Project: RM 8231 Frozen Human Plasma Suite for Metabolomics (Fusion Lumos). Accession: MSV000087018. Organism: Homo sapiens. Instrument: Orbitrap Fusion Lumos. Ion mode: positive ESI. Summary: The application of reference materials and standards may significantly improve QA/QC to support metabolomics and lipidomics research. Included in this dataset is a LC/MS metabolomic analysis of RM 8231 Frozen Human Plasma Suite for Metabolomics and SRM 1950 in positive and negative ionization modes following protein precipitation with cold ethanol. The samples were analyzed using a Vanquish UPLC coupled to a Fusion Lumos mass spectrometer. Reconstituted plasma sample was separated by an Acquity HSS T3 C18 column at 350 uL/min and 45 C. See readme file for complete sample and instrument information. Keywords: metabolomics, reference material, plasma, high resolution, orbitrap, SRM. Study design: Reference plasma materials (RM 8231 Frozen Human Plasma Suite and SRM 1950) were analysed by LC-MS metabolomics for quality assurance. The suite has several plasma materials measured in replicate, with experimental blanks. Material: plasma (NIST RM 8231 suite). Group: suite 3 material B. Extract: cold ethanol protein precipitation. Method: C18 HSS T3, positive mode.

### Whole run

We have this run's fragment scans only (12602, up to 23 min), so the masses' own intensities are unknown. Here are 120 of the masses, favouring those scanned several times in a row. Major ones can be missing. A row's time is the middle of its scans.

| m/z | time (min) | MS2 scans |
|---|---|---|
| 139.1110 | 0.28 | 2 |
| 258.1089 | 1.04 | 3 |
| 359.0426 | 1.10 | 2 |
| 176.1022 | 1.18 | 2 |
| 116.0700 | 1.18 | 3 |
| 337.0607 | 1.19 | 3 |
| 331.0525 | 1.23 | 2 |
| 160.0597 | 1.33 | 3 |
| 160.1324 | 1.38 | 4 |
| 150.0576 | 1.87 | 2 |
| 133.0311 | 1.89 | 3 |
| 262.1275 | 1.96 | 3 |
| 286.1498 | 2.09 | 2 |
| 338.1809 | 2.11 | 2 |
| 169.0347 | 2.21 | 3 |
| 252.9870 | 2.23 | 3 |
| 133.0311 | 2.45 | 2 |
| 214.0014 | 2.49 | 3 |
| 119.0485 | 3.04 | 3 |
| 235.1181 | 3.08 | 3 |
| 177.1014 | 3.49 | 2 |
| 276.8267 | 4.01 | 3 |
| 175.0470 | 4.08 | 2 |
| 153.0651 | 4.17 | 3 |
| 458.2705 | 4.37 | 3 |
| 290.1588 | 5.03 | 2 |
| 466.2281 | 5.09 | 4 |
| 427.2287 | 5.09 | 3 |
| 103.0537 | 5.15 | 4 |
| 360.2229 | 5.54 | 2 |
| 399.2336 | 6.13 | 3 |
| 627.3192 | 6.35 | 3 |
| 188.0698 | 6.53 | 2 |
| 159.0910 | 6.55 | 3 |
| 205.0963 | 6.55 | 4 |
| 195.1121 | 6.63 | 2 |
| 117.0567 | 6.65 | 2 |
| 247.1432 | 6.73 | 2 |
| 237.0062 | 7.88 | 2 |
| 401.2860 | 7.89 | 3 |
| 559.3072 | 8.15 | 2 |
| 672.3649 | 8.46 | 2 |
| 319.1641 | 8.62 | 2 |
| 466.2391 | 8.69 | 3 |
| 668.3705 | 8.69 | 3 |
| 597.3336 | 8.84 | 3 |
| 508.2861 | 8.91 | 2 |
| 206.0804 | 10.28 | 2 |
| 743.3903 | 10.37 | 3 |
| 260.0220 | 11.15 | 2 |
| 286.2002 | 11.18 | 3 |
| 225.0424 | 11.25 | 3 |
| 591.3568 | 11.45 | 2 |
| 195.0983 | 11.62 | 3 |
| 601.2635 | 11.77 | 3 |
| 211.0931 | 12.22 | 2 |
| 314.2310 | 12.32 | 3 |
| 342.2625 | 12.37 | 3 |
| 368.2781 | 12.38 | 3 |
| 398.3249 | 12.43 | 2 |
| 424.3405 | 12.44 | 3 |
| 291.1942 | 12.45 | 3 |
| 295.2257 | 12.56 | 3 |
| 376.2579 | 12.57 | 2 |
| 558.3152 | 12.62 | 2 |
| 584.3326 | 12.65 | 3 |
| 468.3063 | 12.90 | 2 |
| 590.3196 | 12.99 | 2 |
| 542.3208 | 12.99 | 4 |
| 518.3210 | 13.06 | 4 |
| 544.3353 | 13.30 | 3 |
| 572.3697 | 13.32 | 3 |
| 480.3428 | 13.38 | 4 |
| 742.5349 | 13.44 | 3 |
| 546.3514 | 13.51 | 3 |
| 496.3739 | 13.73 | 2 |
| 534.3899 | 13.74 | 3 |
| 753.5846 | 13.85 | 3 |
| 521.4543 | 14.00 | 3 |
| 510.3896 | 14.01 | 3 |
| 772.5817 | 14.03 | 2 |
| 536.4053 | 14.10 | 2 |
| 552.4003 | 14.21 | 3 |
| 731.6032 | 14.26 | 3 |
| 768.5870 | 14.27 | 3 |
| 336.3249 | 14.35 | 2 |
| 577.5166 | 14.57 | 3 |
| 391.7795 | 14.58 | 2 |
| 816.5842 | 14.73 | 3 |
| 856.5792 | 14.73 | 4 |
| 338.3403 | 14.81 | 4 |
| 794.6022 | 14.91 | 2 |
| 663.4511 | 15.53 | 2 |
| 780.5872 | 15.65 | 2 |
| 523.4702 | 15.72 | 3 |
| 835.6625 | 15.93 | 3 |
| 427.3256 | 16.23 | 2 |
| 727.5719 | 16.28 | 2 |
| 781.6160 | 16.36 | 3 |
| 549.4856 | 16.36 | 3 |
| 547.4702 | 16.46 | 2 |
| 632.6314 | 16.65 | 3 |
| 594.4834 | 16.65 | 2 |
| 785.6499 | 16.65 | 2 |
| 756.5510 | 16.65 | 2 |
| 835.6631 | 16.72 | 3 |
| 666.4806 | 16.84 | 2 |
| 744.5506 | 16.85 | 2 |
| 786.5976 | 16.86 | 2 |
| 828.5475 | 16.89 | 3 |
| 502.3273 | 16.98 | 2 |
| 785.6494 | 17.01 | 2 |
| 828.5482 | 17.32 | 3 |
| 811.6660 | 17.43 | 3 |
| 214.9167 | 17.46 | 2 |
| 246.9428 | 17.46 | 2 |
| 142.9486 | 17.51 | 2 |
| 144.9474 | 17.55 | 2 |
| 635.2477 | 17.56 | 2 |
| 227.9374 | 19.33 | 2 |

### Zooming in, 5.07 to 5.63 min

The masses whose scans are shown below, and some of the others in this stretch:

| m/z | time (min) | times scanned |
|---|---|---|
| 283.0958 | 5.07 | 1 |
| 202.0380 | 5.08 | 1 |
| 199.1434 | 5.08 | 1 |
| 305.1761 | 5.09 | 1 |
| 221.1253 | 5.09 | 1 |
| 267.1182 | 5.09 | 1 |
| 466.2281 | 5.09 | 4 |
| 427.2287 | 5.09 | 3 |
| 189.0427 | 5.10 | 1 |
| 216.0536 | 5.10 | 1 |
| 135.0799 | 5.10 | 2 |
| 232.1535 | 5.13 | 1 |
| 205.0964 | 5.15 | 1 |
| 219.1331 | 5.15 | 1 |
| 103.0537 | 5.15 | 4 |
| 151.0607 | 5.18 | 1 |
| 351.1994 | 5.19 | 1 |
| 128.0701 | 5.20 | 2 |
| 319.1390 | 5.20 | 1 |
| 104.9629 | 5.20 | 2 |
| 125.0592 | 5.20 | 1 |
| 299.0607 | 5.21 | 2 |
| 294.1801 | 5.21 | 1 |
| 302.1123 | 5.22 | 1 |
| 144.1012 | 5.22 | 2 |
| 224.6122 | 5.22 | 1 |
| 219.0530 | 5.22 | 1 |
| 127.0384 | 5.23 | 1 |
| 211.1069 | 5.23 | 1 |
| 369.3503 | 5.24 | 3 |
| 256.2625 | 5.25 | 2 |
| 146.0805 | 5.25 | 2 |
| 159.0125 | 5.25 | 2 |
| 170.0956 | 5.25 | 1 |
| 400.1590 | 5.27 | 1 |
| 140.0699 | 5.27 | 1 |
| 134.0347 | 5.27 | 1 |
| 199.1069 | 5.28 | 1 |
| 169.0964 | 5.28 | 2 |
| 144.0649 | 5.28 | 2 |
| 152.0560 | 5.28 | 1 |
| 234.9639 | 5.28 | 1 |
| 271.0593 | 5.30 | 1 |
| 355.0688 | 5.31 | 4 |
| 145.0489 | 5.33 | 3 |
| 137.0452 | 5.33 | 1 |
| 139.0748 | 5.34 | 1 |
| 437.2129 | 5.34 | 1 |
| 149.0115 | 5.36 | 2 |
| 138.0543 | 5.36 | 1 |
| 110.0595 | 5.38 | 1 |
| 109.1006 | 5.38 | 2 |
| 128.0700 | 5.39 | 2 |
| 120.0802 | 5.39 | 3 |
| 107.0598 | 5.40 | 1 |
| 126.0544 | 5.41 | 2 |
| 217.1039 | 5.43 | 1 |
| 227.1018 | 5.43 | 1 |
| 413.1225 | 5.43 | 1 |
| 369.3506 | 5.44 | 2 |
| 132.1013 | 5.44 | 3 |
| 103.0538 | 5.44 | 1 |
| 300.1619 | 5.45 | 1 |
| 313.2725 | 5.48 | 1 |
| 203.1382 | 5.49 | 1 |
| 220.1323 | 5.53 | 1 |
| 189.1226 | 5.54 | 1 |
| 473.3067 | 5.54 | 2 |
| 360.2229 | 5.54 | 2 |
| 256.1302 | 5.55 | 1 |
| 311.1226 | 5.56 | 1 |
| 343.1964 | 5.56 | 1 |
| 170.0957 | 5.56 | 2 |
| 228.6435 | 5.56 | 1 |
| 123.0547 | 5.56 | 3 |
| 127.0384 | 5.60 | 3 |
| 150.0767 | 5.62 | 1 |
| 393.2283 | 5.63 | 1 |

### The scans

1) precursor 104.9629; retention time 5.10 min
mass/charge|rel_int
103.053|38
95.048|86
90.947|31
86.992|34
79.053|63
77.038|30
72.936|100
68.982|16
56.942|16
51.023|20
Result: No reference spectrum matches. Formula: undetermined. Precursor loses CH4O to 72.936.

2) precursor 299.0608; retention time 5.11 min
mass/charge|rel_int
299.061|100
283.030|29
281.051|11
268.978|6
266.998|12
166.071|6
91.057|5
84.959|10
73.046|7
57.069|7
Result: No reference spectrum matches. Formula: undetermined. By mass alone: 57.069 C4H9+.

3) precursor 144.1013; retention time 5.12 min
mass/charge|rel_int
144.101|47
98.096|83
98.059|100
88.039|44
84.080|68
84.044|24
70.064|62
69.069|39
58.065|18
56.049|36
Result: Composition C7H14NO2+; not identified further. Confidence 0.99.
Peak formulas, by exact mass: 56.049 C3H6N+ loss of C4H8O2; 58.065 C3H8N+ loss of C4H6O2; 69.069 C5H9+ loss of C2H5NO2; 70.064 C4H8N+ loss of C3H6O2; 84.044 C4H6NO+ loss of C3H8O; 84.080 C5H10N+ loss of C2H4O2; 88.039 C3H6NO2+ loss of C4H8; 98.059 C5H8NO+ loss of C2H6O; 98.096 C6H12N+ loss of CH2O2; 144.101 precursor

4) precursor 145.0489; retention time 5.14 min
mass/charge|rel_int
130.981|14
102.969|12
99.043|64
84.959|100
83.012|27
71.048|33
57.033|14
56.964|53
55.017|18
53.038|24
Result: Composition C6H9O4+; not identified further. Confidence 0.99.
Peak formulas, by exact mass: 53.038 C4H5+ loss of C2H4O4; 55.017 C3H3O+ loss of C3H6O3; 57.033 C3H5O+ loss of C3H4O3; 71.048 C4H7O+ loss of C2H2O3; 83.012 C4H3O2+ loss of C2H6O2; 99.043 C5H7O2+ loss of CH2O2

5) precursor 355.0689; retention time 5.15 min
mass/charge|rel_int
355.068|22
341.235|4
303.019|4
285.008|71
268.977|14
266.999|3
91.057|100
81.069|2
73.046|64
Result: Reads as siloxane background ion. Confidence 0.95.

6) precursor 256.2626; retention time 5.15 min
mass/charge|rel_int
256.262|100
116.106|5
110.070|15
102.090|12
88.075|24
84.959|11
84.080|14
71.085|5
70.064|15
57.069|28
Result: C16H34NO+; most likely C16H33NO as [M+H]+. No structure assigned. Confidence 0.97.
Peak formulas, by exact mass: 57.069 C4H9+ loss of C12H25NO; 70.064 C4H8N+ loss of C12H26O; 71.085 C5H11+ loss of C11H23NO; 84.080 C5H10N+ loss of C11H24O; 88.075 C4H10NO+ loss of C12H24; 102.090 C5H12NO+ loss of C11H22; 116.106 C6H14NO+ loss of C10H20; 256.262 precursor

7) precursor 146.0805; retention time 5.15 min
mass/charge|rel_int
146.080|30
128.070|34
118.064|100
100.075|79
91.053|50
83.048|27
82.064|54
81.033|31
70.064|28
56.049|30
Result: Best ion formula, uncertain: C6H12NO3+. Confidence 0.51.
Peak formulas, by exact mass: 56.049 C3H6N+ loss of C3H6O3; 70.064 C4H8N+ loss of C2H4O3; 81.033 C5H5O+; 82.064 C5H8N+ loss of CH2O2 + H2O; 83.048 C5H7O+ loss of CH5NO2; 100.075 C5H10NO+ loss of CH2O2; 128.070 C6H10NO2+ loss of H2O; 146.080 precursor

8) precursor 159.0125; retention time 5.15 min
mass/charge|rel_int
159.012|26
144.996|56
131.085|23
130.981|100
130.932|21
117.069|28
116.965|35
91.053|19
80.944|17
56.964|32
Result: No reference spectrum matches. Formula: undetermined. Precursor loses C2H4 to 130.981, C3H6 to 116.965.

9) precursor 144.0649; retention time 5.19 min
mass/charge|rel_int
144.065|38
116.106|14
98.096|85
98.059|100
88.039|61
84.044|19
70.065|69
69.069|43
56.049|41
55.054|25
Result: Composition C6H10NO3+; not identified further. Possibly formed in the source. Confidence 0.98.
Peak formulas, by exact mass: 55.054 C4H7+ loss of C2H3NO3; 56.049 C3H6N+ loss of C3H4O3; 69.069 C5H9+ loss of CHNO3; 70.065 C4H8N+ loss of C2H2O3; 84.044 C4H6NO+ loss of C2H4O2; 88.039 C3H6NO2+ loss of C3H4O; 98.059 C5H8NO+ loss of CH2O2; 144.065 precursor

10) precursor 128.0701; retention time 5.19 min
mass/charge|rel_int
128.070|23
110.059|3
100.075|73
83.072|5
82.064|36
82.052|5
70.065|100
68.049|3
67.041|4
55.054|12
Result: Composition C6H10NO2+; not identified further. Confidence 0.99.
Peak formulas, by exact mass: 55.054 C4H7+ loss of C2H3NO2; 70.065 C4H8N+ loss of C2H2O2; 82.064 C5H8N+ loss of CH2O2; 100.075 C5H10NO+ loss of CO; 128.070 precursor

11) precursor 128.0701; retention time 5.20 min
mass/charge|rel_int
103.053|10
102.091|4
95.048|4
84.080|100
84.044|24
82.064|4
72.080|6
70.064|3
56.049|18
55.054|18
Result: Composition C6H10NO2+; not identified further. Confidence 0.99.
Peak formulas, by exact mass: 55.054 C4H7+ loss of C2H3NO2; 56.049 C3H6N+ loss of C3H4O2; 72.080 C4H10N+ loss of C2O2; 84.044 C4H6NO+ loss of C2H4O; 84.080 C5H10N+ loss of CO2

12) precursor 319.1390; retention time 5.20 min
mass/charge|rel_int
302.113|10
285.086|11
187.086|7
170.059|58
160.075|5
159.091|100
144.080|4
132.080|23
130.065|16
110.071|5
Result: [M+H]+ of C15H18N4O4; probably Trp-Asn, NC(=O)CC(NC(=O)C(N)Cc1c[nH]c2ccccc12)C(=O)O or a near isomer. Confidence 0.78. Likely class: Carboxylic acids and derivatives.
Peak formulas, by exact mass: 110.071 C5H8N3+; 130.065 C9H8N+ loss of C6H11N3O4; 132.080 C9H10N+ loss of C6H9N3O4; 144.080 C10H10N+ loss of C5H9N3O4; 159.091 C10H11N2+ loss of C5H8N2O4; 160.075 C10H10NO+ loss of C5H9N3O3; 170.059 C11H8NO+ loss of C4H11N3O3; 187.086 C11H11N2O+ loss of C4H8N2O3

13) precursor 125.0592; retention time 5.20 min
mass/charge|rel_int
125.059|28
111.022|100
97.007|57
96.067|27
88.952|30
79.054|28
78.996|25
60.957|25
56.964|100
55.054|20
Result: C7H9O2+; most likely C7H8O2 as [M+H]+. No structure assigned. Some main peaks are unassigned, so the spectrum may be mixed.

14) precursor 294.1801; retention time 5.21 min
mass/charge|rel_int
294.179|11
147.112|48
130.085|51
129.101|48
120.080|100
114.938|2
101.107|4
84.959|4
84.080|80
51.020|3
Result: Composition C15H24N3O3+; not identified further. Confidence 1.00. Likely class: Carboxylic acids and derivatives.
Peak formulas, by exact mass: 84.080 C5H10N+; 101.107 C5H13N2+ loss of C10H11NO3; 120.080 C8H10N+ loss of C7H14N2O3; 129.101 C6H13N2O+ loss of C9H11NO2; 130.085 C6H12NO2+ loss of C9H12N2O; 147.112 C6H15N2O2+ loss of C9H9NO; 294.179 precursor

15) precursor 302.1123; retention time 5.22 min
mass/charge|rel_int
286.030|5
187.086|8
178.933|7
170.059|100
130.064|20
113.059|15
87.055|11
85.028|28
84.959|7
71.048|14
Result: Elutes with scan 12, and together they fit one molecule, C15H18N4O4, as [M+H]+ there and [M+H-NH3]+ here. The ion is then C15H16N3O4+.
Peak formulas, by exact mass: 71.048 C4H7O+; 85.028 C4H5O2+; 87.055 C3H7N2O+; 113.059 C6H9O2+ loss of C9H7N3O2; 130.064 C9H8N+ loss of C6H8N2O4; 170.059 C11H8NO+ loss of C4H8N2O3; 187.086 C11H11N2O+ loss of C4H5NO3

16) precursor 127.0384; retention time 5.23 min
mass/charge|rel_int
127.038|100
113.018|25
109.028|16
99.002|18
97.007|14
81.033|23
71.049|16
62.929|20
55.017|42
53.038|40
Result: Composition C6H7O3+; not identified further. Confidence 0.99.
Peak formulas, by exact mass: 53.038 C4H5+ loss of C2H2O3; 55.017 C3H3O+ loss of C3H4O2; 71.049 C4H7O+ loss of C2O2; 81.033 C5H5O+ loss of CH2O2; 109.028 C6H5O2+ loss of H2O; 127.038 precursor

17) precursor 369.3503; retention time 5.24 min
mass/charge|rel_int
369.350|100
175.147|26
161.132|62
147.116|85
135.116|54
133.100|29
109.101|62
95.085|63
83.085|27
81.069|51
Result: Composition C27H45+; not identified further. Confidence 1.00. Likely class: Steroids and steroid derivatives.
Peak formulas, by exact mass: 81.069 C6H9+; 83.085 C6H11+; 95.085 C7H11+; 109.101 C8H13+; 133.100 C10H13+; 135.116 C10H15+; 147.116 C11H15+; 161.132 C12H17+; 175.147 C13H19+ loss of C14H26; 369.350 precursor

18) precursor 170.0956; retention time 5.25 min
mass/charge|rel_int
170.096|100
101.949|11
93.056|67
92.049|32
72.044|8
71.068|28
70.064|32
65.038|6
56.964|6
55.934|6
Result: Composition C12H12N+; not identified further. Confidence 1.00. Likely class: Benzene and substituted derivatives.
Peak formulas, by exact mass: 65.038 C5H5+ loss of C7H7N; 70.064 C4H8N+ loss of C8H4; 92.049 C6H6N+ loss of C6H6; 93.056 C6H7N+•; 170.096 precursor

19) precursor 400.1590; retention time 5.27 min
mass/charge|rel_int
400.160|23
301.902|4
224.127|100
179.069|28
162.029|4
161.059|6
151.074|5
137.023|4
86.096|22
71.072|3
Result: C18H26NO9+; most likely C18H25NO9 as [M+H]+. No structure assigned. Confidence 0.88. Likely class: Organooxygen compounds.
Ranked candidates for C18H25NO9 [M+H]+: CCC(C(=O)c1ccc(OC2OC(C(=O)O)C(O)C(O)C2O)c(O)c1)N(C)C (in silico) (11%); CCC(C(=O)c1ccc(O)c(OC2OC(C(=O)O)C(O)C(O)C2O)c1)N(C)C (in silico) (4%); other (85%)
Peak formulas, by exact mass: 86.096 C5H12N+; 137.023 C7H5O3+; 151.074 C9H11O2+; 161.059 C10H9O2+; 179.069 C10H11O3+; 224.127 C12H18NO3+ loss of C6H8O6; 400.160 precursor

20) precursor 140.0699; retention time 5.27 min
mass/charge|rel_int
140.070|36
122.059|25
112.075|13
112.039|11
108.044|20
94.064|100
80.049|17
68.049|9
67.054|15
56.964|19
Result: Composition C7H10NO2+; not identified further. Confidence 1.00.
Ranked candidates: deferiprone, Cc1c(O)c(=O)ccn1C as [M+H]+ (7%); 5-(hydroxymethyl)-1-methylpyrrole-2-carbaldehyde, Cn1c(C=O)ccc1CO as [M+H]+ (6%); 1,4-dimethylpyridin-1-ium-2,3-diol, Cc1cc[n+](C)c(O)c1O as [M+H]+ (3%); other (84%)
Peak formulas, by exact mass: 67.054 C5H7+ loss of C2H3NO2; 68.049 C4H6N+ loss of C3H4O2; 80.049 C5H6N+ loss of C2H4O2; 94.064 C6H8N+ loss of CH2O2; 108.044 C6H6NO+ loss of CH4O; 112.039 C5H6NO2+ loss of C2H4; 112.075 C6H10NO+ loss of CO; 122.059 C7H8NO+ loss of H2O; 140.070 precursor

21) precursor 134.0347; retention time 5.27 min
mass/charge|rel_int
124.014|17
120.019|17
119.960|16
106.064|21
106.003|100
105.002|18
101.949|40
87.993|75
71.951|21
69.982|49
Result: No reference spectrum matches. Formula: undetermined. Precursor loses C2H4 to 106.003, C2H6O to 87.993.

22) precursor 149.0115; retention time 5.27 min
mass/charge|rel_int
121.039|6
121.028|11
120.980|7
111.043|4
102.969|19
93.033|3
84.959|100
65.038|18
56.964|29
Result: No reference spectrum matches. Formula: undetermined. Precursor loses C2H6O to 102.969.

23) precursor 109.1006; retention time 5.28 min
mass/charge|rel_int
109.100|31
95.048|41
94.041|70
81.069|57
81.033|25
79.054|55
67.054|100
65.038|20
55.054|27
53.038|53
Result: Composition C8H13+; not identified further. Possibly formed in the source. Confidence 0.99.
Peak formulas, by exact mass: 53.038 C4H5+ loss of C4H8; 55.054 C4H7+ loss of C4H6; 65.038 C5H5+ loss of C3H8; 67.054 C5H7+ loss of C3H6; 79.054 C6H7+ loss of C2H6; 81.069 C6H9+ loss of C2H4; 109.100 precursor

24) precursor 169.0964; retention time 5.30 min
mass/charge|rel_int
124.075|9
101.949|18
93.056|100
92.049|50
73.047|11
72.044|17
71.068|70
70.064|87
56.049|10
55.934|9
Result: Composition C8H13N2O2+; not identified further. Confidence 0.99.
Peak formulas, by exact mass: 56.049 C3H6N+ loss of C5H7NO2; 70.064 C4H8N+ loss of C4H5NO2; 72.044 C3H6NO+ loss of C5H7NO; 92.049 C6H6N+ loss of C2H7NO2; 93.056 C6H7N+•; 124.075 C7H10NO+ loss of CH3NO

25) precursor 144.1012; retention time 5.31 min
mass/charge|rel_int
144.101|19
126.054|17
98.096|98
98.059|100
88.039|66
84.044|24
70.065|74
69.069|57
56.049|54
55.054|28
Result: Composition C7H14NO2+; not identified further. Confidence 0.99.
Peak formulas, by exact mass: 55.054 C4H7+ loss of C3H7NO2; 56.049 C3H6N+ loss of C4H8O2; 69.069 C5H9+ loss of C2H5NO2; 70.065 C4H8N+ loss of C3H6O2; 84.044 C4H6NO+ loss of C3H8O; 88.039 C3H6NO2+ loss of C4H8; 98.059 C5H8NO+ loss of C2H6O; 98.096 C6H12N+ loss of CH2O2; 144.101 precursor

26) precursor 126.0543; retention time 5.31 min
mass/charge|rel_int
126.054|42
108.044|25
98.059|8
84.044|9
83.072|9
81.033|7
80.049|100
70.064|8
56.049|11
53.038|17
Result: Composition C6H8NO2+; not identified further. Confidence 1.00.
Peak formulas, by exact mass: 53.038 C4H5+ loss of C2H3NO2; 56.049 C3H6N+ loss of C3H2O2; 70.064 C4H8N+ loss of C2O2; 80.049 C5H6N+ loss of CH2O2; 81.033 C5H5O+ loss of CH3NO; 84.044 C4H6NO+ loss of C2H2O; 98.059 C5H8NO+ loss of CO; 108.044 C6H6NO+ loss of H2O; 126.054 precursor

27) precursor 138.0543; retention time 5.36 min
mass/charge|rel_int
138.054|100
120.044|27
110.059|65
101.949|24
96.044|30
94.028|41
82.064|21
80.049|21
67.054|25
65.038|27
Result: Composition C7H8NO2+; not identified further. Confidence 1.00.
Peak formulas, by exact mass: 65.038 C5H5+ loss of C2H3NO2; 67.054 C5H7+ loss of C2HNO2; 80.049 C5H6N+ loss of C2H2O2; 82.064 C5H8N+ loss of C2O2; 94.028 C5H4NO+ loss of C2H4O; 96.044 C5H6NO+ loss of C2H2O; 110.059 C6H8NO+ loss of CO; 120.044 C7H6NO+ loss of H2O; 138.054 precursor

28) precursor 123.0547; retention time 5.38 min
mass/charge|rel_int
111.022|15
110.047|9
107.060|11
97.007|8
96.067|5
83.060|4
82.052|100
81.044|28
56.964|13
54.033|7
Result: Composition C6H7N2O+; not identified further. Confidence 0.97.
Peak formulas, by exact mass: 54.033 C3H4N+ loss of C3H3NO; 81.044 C4H5N2+ loss of C2H2O

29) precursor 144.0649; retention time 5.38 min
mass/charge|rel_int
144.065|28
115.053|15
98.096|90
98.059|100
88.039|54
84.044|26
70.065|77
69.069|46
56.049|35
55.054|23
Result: Composition C6H10NO3+; not identified further. Confidence 0.95.
Peak formulas, by exact mass: 55.054 C4H7+ loss of C2H3NO3; 56.049 C3H6N+ loss of C3H4O3; 69.069 C5H9+ loss of CHNO3; 70.065 C4H8N+ loss of C2H2O3; 84.044 C4H6NO+ loss of C2H4O2; 88.039 C3H6NO2+ loss of C3H4O; 98.059 C5H8NO+ loss of CH2O2; 144.065 precursor

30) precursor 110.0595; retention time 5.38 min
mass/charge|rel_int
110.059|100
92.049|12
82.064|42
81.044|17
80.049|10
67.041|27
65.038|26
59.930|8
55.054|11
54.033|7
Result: Composition C6H8NO+; not identified further. Possibly formed in the source. Confidence 1.00.
Peak formulas, by exact mass: 54.033 C3H4N+ loss of C3H4O; 55.054 C4H7+ loss of C2HNO; 65.038 C5H5+ loss of CH3NO; 80.049 C5H6N+ loss of CH2O; 82.064 C5H8N+ loss of CO; 92.049 C6H6N+ loss of H2O; 110.059 precursor

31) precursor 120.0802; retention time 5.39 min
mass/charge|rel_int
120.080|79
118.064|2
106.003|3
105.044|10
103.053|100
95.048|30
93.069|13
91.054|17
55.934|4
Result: Composition C8H10N+; not identified further. Confidence 1.00.
Peak formulas, by exact mass: 91.054 C7H7+ loss of CH3N; 93.069 C7H9+ loss of HCN; 103.053 C8H7+ loss of NH3; 120.080 precursor

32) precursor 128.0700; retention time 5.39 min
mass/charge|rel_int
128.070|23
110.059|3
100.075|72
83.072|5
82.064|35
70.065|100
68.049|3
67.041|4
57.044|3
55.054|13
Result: Composition C6H10NO2+; not identified further. Confidence 0.99.
Peak formulas, by exact mass: 55.054 C4H7+ loss of C2H3NO2; 70.065 C4H8N+ loss of C2H2O2; 82.064 C5H8N+ loss of CH2O2; 100.075 C5H10NO+ loss of CO; 128.070 precursor

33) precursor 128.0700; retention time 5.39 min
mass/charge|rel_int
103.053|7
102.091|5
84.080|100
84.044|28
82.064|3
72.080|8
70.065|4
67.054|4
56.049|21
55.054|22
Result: Composition C6H10NO2+; not identified further. Confidence 0.99.
Peak formulas, by exact mass: 55.054 C4H7+ loss of C2H3NO2; 56.049 C3H6N+ loss of C3H4O2; 72.080 C4H10N+ loss of C2O2; 84.044 C4H6NO+ loss of C2H4O; 84.080 C5H10N+ loss of CO2

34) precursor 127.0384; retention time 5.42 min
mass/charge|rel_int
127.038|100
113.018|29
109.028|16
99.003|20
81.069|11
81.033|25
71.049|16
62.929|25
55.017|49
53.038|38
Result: Composition C6H7O3+; not identified further. Confidence 0.99.
Peak formulas, by exact mass: 53.038 C4H5+ loss of C2H2O3; 55.017 C3H3O+ loss of C3H4O2; 71.049 C4H7O+ loss of C2O2; 81.033 C5H5O+ loss of CH2O2; 109.028 C6H5O2+ loss of H2O; 127.038 precursor

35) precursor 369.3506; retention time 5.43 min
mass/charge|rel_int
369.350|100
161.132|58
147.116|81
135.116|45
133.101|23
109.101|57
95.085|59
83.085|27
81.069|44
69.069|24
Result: Composition C27H45+; not identified further. Confidence 1.00. Likely class: Steroids and steroid derivatives.
Peak formulas, by exact mass: 69.069 C5H9+; 81.069 C6H9+; 83.085 C6H11+; 95.085 C7H11+; 109.101 C8H13+; 133.101 C10H13+; 135.116 C10H15+; 147.116 C11H15+; 161.132 C12H17+; 369.350 precursor

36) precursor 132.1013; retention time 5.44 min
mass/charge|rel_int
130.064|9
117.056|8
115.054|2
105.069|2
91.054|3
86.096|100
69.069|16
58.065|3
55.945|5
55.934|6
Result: C6H14NO2+; most likely C6H13NO2 as [M+H]+. No structure assigned. Confidence 1.00. Likely class: Carboxylic acids and derivatives.
Ranked candidates for C6H13NO2 [M+H]+: Isoleucine, CCC(C)C(N)C(=O)O (27%); Leucine, CC(C)CC(N)C(=O)O (5%); other (68%)
Peak formulas, by exact mass: 69.069 C5H9+ loss of CH5NO2; 86.096 C5H12N+ loss of CH2O2

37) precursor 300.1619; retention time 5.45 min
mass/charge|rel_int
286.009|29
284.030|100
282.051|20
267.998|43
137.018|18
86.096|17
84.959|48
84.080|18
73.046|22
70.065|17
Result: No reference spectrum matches. Formula: undetermined. By mass alone: 86.096 C5H12N+, 84.080 C5H10N+, 70.065 C4H8N+. Possible markers: 86.096 (leucine or isoleucine immonium), 84.080 (lysine or pipecolate immonium), 70.065 (proline immonium).

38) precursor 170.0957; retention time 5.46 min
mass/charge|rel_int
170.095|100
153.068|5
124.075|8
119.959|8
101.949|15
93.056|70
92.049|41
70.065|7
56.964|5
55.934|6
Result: Composition C12H12N+; not identified further. Confidence 1.00.
Peak formulas, by exact mass: 70.065 C4H8N+ loss of C8H4; 92.049 C6H6N+ loss of C6H6; 93.056 C6H7N+•; 153.068 C12H9+ loss of NH3; 170.095 precursor

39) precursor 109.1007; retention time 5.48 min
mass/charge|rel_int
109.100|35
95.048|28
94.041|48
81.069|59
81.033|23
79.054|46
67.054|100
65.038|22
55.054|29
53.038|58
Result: Composition C8H13+; not identified further. Possibly formed in the source. Confidence 0.99.
Peak formulas, by exact mass: 53.038 C4H5+ loss of C4H8; 55.054 C4H7+ loss of C4H6; 65.038 C5H5+ loss of C3H8; 67.054 C5H7+ loss of C3H6; 79.054 C6H7+ loss of C2H6; 81.069 C6H9+ loss of C2H4; 109.100 precursor

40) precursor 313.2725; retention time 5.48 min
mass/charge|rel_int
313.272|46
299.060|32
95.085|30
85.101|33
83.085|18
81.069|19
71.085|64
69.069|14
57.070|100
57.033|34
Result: Composition C19H37O3+; not identified further. Confidence 1.00.
Peak formulas, by exact mass: 57.033 C3H5O+; 57.070 C4H9+; 69.069 C5H9+; 71.085 C5H11+; 81.069 C6H9+; 83.085 C6H11+; 85.101 C6H13+; 95.085 C7H11+; 313.272 precursor

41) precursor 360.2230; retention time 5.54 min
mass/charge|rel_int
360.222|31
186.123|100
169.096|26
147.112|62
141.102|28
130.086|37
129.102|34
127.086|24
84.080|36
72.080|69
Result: Composition C15H30N5O5+; not identified further. Confidence 1.00. Likely class: Polypeptides. Possibly formed in the source.
Peak formulas, by exact mass: 72.080 C4H10N+; 84.080 C5H10N+; 127.086 C6H11N2O+; 129.102 C6H13N2O+; 130.086 C6H12NO2+; 141.102 C7H13N2O+; 147.112 C6H15N2O2+; 169.096 C8H13N2O2+ loss of C7H17N3O3; 186.123 C8H16N3O2+ loss of C7H14N2O3; 360.222 precursor

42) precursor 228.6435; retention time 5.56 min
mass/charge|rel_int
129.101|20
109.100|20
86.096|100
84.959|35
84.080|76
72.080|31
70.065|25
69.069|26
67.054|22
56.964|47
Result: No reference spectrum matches. Formula: undetermined.

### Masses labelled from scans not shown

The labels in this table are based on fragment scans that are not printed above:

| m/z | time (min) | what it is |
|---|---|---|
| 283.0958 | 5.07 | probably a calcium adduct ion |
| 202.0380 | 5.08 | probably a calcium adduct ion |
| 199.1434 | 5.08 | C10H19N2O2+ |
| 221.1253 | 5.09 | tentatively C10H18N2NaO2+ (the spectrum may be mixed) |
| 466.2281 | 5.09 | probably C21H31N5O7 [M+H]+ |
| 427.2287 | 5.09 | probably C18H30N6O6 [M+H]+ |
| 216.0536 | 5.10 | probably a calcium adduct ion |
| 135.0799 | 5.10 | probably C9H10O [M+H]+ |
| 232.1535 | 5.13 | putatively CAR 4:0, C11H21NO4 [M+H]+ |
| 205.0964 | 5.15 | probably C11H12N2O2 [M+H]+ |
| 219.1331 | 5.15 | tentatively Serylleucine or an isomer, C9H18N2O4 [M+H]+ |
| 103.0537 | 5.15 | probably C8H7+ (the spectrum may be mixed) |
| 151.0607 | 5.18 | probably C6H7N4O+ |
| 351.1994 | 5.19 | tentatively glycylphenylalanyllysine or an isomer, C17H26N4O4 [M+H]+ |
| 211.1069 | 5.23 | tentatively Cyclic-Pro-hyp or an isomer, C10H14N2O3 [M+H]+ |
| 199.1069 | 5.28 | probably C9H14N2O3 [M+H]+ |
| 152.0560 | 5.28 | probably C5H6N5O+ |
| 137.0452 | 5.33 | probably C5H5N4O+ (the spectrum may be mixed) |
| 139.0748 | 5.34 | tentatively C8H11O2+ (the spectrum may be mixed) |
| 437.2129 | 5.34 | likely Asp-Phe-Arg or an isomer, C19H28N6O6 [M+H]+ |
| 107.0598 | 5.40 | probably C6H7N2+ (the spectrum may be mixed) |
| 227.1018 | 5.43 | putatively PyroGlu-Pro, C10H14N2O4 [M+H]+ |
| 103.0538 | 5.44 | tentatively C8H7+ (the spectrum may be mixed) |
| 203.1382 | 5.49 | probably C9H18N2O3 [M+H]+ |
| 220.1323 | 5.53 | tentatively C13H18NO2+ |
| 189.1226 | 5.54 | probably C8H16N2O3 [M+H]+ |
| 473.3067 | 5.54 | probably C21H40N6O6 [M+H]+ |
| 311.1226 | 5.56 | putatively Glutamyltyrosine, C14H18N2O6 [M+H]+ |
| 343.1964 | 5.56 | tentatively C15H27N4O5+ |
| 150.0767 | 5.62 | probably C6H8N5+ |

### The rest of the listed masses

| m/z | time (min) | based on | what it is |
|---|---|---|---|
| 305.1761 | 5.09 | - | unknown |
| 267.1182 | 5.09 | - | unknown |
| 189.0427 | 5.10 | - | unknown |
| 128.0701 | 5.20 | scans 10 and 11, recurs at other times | C6H10NO2+ (perhaps background, or a peak's tail) |
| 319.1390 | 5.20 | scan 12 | likely Trp-Asn or an isomer, C15H18N4O4 [M+H]+ |
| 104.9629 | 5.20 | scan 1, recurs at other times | unknown (perhaps background, or a peak's tail) |
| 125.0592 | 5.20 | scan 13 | probably C7H8O2 [M+H]+ (the spectrum may be mixed) |
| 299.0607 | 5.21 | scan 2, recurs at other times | unknown (perhaps background, or a peak's tail) |
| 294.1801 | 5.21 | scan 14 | C15H24N3O3+ |
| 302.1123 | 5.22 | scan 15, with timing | probably [M+H-NH3]+ of the molecule that gives 319.1390 (likely Trp-Asn or an isomer) |
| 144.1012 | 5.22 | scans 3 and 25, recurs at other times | C7H14NO2+ (perhaps background, or a peak's tail) |
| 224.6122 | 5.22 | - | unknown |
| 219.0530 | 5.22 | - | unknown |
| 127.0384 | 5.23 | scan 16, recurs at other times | C6H7O3+ (perhaps background, or a peak's tail) |
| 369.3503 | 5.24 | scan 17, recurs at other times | C27H45+ (perhaps background, or a peak's tail) |
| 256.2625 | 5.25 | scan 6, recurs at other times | probably C16H33NO [M+H]+ (perhaps background, or a peak's tail) |
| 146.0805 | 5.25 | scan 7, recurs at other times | tentatively C6H12NO3+ (perhaps background, or a peak's tail) |
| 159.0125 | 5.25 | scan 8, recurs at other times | unknown (perhaps background, or a peak's tail) |
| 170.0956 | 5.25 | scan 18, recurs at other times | C12H12N+ (perhaps background, or a peak's tail) |
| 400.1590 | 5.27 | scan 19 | probably C18H25NO9 [M+H]+ |
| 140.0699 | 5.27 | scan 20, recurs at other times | C7H10NO2+ (perhaps background, or a peak's tail) |
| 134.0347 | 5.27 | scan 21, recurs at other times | unknown (perhaps background, or a peak's tail) |
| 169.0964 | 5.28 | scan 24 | C8H13N2O2+ |
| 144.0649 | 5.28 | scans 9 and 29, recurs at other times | C6H10NO3+ (perhaps background, or a peak's tail) |
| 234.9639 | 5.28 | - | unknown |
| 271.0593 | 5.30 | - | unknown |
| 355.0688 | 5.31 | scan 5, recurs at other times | probably a siloxane background ion (perhaps background, or a peak's tail) |
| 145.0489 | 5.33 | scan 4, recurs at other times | C6H9O4+ (perhaps background, or a peak's tail) |
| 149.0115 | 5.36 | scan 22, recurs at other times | unknown (perhaps background, or a peak's tail) |
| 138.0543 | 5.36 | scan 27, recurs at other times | C7H8NO2+ (perhaps background, or a peak's tail) |
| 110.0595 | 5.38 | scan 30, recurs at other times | C6H8NO+ (perhaps background, or a peak's tail) |
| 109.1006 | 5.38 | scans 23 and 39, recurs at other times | C8H13+ (perhaps background, or a peak's tail) |
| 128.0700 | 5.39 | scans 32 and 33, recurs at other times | C6H10NO2+ (perhaps background, or a peak's tail) |
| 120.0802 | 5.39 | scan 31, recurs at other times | C8H10N+ (perhaps background, or a peak's tail) |
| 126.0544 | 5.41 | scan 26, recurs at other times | C6H8NO2+ (perhaps background, or a peak's tail) |
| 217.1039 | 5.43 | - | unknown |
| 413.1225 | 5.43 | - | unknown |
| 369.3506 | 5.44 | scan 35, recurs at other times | C27H45+ (perhaps background, or a peak's tail) |
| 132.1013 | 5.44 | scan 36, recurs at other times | probably C6H13NO2 [M+H]+ (perhaps background, or a peak's tail) |
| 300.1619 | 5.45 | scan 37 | unknown |
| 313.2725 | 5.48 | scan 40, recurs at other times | C19H37O3+ (perhaps background, or a peak's tail) |
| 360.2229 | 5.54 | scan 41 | C15H30N5O5+ |
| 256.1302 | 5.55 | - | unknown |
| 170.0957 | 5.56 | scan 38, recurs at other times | C12H12N+ (perhaps background, or a peak's tail) |
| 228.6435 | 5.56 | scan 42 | unknown |
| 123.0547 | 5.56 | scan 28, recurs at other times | C6H7N2O+ (perhaps background, or a peak's tail) |
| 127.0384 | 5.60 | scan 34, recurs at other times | C6H7O3+ (perhaps background, or a peak's tail) |
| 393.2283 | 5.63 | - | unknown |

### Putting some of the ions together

- At 5.20 min, 2 masses probably come from one molecule, likely Trp-Asn or an isomer (C15H18N4O4): 319.1390 [M+H]+ and 302.1123 [M+H-NH3]+.